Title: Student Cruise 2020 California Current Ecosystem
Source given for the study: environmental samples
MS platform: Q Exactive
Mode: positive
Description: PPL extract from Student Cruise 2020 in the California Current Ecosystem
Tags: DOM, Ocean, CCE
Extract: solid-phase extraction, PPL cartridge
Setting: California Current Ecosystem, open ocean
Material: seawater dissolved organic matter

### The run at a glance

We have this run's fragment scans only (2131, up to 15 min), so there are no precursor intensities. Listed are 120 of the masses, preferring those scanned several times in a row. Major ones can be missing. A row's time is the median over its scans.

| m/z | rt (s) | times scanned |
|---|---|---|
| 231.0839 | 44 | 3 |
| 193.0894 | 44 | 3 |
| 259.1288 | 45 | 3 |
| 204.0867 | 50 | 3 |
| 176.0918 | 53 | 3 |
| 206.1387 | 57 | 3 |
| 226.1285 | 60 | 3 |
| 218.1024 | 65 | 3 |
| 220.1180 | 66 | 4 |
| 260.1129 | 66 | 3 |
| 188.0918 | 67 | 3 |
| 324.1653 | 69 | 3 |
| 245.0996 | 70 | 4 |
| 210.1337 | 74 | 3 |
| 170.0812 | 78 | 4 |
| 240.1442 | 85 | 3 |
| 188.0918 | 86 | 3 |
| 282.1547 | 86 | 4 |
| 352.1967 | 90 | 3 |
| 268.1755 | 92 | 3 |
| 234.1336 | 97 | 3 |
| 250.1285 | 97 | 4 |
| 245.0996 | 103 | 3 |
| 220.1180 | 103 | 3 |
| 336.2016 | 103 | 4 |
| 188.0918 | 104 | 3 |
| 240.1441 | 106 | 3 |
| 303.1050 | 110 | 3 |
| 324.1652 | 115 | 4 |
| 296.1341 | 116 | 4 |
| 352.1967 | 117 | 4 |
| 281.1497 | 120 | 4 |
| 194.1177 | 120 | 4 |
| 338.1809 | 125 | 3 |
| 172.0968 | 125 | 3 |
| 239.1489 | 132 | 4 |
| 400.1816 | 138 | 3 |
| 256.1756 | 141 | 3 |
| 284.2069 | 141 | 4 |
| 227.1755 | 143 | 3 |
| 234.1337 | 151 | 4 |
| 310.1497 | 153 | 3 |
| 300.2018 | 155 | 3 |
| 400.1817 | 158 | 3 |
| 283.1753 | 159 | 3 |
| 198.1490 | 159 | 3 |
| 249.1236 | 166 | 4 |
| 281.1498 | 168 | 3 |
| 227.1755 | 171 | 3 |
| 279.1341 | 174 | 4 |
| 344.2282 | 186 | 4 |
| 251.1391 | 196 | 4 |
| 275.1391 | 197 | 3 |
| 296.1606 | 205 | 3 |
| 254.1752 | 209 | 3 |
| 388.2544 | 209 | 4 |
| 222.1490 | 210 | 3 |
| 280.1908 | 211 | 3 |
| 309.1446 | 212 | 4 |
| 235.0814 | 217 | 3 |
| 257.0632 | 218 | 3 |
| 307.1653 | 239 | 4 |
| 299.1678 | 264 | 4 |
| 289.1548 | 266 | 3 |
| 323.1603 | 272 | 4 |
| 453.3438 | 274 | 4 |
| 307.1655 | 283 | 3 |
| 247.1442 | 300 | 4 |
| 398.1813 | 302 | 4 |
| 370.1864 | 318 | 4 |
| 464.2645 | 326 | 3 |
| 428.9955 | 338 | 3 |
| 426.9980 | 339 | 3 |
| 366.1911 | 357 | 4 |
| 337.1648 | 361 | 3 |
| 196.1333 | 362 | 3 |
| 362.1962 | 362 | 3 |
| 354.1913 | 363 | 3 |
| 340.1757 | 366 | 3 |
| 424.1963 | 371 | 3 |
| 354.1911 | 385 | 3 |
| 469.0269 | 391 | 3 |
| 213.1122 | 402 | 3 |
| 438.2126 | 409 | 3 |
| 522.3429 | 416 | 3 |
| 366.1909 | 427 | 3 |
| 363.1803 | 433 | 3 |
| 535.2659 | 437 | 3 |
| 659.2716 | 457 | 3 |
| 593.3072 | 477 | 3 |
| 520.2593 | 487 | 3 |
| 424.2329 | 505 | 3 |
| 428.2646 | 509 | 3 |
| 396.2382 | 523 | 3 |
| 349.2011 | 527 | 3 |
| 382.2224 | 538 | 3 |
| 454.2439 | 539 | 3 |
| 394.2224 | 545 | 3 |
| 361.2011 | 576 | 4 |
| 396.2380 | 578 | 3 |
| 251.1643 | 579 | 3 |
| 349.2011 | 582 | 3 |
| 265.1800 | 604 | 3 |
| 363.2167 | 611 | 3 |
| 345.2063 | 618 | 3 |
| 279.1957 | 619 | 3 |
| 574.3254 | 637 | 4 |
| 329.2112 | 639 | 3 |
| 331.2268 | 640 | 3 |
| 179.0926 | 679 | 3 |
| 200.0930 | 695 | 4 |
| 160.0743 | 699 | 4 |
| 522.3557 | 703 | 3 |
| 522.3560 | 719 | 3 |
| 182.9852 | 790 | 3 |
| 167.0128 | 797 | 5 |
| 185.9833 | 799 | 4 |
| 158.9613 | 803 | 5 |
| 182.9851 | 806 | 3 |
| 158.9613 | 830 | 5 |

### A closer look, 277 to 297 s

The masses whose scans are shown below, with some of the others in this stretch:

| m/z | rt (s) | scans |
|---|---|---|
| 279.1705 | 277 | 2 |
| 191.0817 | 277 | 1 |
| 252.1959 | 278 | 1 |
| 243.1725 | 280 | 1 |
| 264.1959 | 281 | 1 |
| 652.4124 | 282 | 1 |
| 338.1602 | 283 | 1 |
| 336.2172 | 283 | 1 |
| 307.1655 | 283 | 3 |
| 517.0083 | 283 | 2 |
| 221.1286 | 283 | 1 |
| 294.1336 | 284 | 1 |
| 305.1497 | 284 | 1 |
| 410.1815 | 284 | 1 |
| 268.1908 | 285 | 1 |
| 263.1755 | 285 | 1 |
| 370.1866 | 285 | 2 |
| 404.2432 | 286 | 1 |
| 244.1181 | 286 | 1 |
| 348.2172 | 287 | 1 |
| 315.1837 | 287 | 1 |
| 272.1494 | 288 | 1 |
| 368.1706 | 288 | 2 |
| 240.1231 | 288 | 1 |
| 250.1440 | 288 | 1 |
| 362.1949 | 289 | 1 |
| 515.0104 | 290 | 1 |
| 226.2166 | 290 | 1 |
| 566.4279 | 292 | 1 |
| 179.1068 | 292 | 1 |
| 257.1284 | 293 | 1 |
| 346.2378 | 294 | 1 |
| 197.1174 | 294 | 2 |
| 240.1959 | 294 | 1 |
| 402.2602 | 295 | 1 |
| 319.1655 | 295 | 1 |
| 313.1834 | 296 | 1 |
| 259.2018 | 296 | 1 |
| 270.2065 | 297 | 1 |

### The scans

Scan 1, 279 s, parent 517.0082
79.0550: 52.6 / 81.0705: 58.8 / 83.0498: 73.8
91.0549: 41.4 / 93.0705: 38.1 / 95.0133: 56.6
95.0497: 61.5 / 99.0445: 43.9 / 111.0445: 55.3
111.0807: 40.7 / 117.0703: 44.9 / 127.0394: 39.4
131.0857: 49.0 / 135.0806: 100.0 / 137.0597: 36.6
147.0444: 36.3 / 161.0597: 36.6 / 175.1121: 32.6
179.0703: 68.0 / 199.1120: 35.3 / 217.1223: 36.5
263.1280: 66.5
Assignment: Fragments with one fitting formula: 135.0806 C9H11O+, 95.0497 C6H7O+, 95.0133 C5H3O2+, 83.0498 C5H7O+, 81.0705 C6H9+.

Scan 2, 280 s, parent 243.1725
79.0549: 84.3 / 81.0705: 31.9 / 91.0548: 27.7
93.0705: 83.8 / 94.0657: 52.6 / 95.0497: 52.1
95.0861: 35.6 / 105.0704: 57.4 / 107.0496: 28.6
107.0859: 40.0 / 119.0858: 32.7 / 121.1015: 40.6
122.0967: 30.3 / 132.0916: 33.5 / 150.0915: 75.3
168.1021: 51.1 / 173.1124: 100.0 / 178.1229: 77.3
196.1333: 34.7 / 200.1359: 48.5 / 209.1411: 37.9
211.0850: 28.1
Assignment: Fragments with one fitting formula: 105.0704 C8H9+, 95.0497 C6H7O+, 94.0657 C6H8N+, 93.0705 C7H9+, 79.0549 C6H7+.

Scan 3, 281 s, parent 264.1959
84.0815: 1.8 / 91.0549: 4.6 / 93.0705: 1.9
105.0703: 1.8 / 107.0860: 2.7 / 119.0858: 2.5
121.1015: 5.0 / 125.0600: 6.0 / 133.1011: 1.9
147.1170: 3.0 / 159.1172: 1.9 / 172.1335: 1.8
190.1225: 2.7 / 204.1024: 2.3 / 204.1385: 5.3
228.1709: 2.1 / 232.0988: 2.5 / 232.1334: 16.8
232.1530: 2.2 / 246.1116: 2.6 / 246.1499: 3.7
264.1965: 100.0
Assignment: Ion C16H26NO2+, likely [M+H]+ of C16H25NO2; structure open.

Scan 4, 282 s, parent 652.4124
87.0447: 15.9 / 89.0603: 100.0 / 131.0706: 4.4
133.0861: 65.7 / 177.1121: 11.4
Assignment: C28H58O15, [M+NH4]+: HO-PEG14-OH or an isomer (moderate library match). OCCOCCOCCOCCOCCOCCOCCOCCOCCOCCOCCOCCOCCOCCO

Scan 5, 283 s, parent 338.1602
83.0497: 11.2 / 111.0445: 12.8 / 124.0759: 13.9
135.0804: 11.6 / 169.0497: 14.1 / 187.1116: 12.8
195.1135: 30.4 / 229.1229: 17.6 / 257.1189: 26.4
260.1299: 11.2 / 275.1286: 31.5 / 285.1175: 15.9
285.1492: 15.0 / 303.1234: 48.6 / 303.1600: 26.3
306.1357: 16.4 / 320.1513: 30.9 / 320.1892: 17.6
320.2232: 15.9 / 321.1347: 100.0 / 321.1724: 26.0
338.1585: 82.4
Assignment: The ion is C17H24NO6+.

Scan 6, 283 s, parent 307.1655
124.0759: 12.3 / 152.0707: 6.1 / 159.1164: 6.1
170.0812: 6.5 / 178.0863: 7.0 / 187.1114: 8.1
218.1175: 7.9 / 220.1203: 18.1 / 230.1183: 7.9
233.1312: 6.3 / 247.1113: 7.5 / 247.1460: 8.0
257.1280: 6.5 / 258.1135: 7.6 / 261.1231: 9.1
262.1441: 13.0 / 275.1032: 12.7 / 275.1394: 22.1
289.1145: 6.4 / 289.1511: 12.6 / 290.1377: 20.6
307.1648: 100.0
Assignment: Best ion formula, uncertain: C16H23N2O4+.

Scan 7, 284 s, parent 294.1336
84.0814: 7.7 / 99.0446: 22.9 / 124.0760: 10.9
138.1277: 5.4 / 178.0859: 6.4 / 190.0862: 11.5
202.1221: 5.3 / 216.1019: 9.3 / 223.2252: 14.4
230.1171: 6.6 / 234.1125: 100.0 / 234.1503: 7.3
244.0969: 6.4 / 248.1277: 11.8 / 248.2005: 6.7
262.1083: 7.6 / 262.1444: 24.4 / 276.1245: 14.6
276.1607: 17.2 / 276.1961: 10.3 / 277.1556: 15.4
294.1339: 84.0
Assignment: The ion is C15H20NO5+.

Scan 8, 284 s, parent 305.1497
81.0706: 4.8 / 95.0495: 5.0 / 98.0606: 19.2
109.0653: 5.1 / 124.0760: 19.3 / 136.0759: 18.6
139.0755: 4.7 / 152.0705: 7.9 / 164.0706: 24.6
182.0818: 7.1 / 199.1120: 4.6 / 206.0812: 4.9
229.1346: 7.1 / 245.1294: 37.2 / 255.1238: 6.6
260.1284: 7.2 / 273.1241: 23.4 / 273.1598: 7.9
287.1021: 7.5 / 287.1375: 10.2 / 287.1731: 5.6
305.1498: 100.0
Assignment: The ion is C16H21N2O4+. Another ion of the same compound would help confirm this.

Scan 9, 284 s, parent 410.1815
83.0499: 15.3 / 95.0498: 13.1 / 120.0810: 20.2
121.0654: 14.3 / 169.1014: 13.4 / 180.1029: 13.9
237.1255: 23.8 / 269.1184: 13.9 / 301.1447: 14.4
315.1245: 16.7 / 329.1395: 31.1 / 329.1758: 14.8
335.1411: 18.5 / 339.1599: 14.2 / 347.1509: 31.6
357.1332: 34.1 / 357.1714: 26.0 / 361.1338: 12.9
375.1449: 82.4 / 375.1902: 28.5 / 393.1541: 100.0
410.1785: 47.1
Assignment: The ion is C20H28NO8+.

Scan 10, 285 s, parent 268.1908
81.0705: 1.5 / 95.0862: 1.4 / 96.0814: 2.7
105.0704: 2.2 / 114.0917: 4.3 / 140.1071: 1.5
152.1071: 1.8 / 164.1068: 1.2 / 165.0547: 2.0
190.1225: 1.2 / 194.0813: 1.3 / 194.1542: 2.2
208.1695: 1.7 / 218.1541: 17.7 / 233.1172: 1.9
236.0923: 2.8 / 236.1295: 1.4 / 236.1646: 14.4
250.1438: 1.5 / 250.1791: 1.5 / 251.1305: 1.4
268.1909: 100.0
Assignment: The ion is C15H26NO3+.

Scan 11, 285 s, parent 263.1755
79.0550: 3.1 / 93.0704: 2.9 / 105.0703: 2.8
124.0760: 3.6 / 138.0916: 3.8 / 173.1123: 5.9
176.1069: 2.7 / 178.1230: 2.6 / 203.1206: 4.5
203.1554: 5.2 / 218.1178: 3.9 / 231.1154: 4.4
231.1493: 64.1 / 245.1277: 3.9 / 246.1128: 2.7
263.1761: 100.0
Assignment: Ion C15H23N2O2+, likely [M+H]+ of C15H22N2O2; structure open.

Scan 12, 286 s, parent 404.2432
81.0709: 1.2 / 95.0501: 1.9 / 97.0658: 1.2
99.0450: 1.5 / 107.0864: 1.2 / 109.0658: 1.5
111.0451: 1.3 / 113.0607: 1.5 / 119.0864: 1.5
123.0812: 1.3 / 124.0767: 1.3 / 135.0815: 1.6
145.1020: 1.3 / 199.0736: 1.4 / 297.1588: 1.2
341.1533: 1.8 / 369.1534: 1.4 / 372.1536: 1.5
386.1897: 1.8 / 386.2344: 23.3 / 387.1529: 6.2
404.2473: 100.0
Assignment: Losses from the precursor: H2O to 386.2344. Fragments with one fitting formula: 124.0767 C7H10NO+, 123.0812 C8H11O+, 119.0864 C9H11+, 113.0607 C6H9O2+, 99.0450 C5H7O2+.

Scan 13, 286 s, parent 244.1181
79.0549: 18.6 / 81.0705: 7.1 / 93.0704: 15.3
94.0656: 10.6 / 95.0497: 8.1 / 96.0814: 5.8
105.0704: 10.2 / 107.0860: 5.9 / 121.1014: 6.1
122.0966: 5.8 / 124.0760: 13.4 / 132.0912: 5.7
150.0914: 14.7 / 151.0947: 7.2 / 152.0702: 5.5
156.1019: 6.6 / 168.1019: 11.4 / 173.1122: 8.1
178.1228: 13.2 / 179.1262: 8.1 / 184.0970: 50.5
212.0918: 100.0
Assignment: Ion C11H18NO5+, likely [M+H]+ of C11H17NO5; structure open.

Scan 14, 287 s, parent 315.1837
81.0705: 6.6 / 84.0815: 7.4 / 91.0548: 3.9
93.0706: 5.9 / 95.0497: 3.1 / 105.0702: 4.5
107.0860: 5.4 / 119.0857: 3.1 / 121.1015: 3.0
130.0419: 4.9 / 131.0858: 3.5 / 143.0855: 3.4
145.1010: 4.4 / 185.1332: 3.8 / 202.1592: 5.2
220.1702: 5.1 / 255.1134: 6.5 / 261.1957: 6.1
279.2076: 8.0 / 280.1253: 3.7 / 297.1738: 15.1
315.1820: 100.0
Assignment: Formula candidates: C16H28ClN2O2+ 0.15. Losses from the precursor: H2O to 297.1738, HCl to 279.2076. Fragments with one fitting formula: 107.0860 C8H11+, 105.0702 C8H9+, 93.0706 C7H9+, 84.0815 C5H10N+, 81.0705 C6H9+.

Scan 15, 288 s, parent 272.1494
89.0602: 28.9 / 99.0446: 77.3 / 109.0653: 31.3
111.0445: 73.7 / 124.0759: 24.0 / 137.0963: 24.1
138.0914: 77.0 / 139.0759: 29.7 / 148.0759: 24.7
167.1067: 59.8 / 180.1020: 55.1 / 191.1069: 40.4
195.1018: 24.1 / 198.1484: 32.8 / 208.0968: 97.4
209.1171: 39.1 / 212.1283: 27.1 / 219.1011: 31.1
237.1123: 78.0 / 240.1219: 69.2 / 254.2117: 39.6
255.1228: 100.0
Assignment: Best ion formula, uncertain: C13H22NO5+.

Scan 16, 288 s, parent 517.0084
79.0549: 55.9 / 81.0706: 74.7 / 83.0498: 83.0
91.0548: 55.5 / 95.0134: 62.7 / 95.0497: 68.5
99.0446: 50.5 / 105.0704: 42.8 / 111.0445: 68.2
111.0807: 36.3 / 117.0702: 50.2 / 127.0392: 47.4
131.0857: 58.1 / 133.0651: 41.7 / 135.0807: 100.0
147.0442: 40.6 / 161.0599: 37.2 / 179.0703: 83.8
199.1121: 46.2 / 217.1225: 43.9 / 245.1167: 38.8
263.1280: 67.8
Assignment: Fragments with one fitting formula: 135.0807 C9H11O+, 111.0445 C6H7O2+, 95.0497 C6H7O+, 83.0498 C5H7O+, 81.0706 C6H9+.

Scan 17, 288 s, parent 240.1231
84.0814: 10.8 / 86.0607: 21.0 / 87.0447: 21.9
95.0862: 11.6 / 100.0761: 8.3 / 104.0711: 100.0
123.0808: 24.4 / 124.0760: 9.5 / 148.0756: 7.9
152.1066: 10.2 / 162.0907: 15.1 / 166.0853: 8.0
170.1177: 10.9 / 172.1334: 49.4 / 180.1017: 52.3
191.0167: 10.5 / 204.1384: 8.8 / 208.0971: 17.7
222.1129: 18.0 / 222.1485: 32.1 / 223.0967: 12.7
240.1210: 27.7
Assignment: Ion C12H18NO4+, likely [M+H]+ of C12H17NO4; structure open.

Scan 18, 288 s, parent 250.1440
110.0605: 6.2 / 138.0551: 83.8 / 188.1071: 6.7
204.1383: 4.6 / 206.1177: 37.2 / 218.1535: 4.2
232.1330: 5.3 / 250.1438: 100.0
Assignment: The ion is C14H20NO3+.

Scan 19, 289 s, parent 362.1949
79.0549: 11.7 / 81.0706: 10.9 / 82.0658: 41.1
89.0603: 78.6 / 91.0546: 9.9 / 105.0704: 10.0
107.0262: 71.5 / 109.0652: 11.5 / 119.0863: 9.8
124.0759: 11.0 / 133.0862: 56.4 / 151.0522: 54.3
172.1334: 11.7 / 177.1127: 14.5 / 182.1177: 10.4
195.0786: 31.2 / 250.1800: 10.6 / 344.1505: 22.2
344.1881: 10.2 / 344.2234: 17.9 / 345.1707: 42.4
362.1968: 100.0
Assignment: Best ion formula, uncertain: C14H33ClNO7+. A better scan would help confirm this.

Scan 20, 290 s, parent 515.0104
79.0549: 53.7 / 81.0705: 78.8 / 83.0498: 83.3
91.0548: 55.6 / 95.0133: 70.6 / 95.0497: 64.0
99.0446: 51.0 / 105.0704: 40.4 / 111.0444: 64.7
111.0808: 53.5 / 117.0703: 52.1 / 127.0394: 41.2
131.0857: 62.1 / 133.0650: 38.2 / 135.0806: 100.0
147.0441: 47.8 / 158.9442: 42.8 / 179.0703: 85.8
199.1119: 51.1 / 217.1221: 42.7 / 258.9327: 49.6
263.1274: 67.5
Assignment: Fragments with one fitting formula: 135.0806 C9H11O+, 111.0444 C6H7O2+, 95.0133 C5H3O2+, 83.0498 C5H7O+, 81.0705 C6H9+.

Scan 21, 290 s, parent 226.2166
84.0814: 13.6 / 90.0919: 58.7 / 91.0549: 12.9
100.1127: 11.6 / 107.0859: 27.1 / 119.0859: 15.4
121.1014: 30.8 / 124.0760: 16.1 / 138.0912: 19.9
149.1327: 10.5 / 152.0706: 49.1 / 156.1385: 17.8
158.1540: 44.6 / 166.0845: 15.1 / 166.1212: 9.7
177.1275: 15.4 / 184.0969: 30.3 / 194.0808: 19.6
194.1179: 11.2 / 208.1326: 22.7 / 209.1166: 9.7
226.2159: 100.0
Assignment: Losses from the precursor: C5H8 to 158.1540. Fragments with one fitting formula: 156.1385 C9H18NO+, 100.1127 C6H14N+, 90.0919 C4H12NO+, 84.0814 C5H10N+.

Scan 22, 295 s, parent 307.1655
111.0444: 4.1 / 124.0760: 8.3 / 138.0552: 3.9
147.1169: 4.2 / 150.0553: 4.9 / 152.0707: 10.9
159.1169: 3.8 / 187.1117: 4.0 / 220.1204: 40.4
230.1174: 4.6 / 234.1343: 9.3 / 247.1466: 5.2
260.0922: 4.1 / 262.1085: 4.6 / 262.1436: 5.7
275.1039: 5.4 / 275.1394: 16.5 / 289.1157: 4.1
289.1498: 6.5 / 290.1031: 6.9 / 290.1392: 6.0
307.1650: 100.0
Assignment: Best ion formula, uncertain: C16H23N2O4+.

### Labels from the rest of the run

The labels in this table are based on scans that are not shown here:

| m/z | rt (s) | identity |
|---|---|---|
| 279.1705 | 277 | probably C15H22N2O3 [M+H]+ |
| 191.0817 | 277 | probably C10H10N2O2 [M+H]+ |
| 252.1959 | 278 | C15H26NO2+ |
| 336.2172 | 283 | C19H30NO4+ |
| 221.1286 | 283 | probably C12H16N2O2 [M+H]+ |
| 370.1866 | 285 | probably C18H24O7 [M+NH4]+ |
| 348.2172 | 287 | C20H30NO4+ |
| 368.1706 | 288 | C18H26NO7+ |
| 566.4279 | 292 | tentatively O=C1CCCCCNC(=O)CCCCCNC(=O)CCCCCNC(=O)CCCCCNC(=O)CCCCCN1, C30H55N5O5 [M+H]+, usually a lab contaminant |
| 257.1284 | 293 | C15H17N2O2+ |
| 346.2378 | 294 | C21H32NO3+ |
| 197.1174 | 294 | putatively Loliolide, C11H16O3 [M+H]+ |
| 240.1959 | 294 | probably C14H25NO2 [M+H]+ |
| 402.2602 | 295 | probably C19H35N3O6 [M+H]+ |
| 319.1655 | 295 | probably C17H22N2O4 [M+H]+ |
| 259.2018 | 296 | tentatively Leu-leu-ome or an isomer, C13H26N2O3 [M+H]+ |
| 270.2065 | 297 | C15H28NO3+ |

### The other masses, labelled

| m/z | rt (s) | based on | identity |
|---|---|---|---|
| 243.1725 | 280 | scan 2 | unlabelled |
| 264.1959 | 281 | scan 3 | probably C16H25NO2 [M+H]+ |
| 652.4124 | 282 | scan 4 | tentatively HO-PEG14-OH or an isomer, C28H58O15 [M+NH4]+, usually a lab contaminant |
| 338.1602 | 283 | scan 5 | C17H24NO6+ |
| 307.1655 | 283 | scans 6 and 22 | tentatively C16H23N2O4+ |
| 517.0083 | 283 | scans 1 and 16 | unlabelled |
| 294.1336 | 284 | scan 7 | C15H20NO5+ |
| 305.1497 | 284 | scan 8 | probably C16H21N2O4+ |
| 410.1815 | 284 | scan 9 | C20H28NO8+ |
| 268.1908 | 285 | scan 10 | C15H26NO3+ |
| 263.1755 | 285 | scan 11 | probably C15H22N2O2 [M+H]+ |
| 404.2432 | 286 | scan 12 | unlabelled |
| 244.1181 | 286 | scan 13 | probably C11H17NO5 [M+H]+ |
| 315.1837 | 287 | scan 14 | unlabelled |
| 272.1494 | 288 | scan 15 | tentatively C13H22NO5+ |
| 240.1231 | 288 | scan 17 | probably C12H17NO4 [M+H]+ |
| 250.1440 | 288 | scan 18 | C14H20NO3+ |
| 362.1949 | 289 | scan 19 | tentatively C14H33ClNO7+ |
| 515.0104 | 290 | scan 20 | unlabelled |
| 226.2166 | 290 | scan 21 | unlabelled |
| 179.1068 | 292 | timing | probably [M+H-H2O]+ of the molecule that gives 197.1174 (putatively Loliolide) |
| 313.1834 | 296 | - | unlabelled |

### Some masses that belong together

- At 294 s, 2 masses probably come from one molecule, putatively Loliolide (C11H16O3): 197.1174 [M+H]+ and 179.1068 [M+H-H2O]+.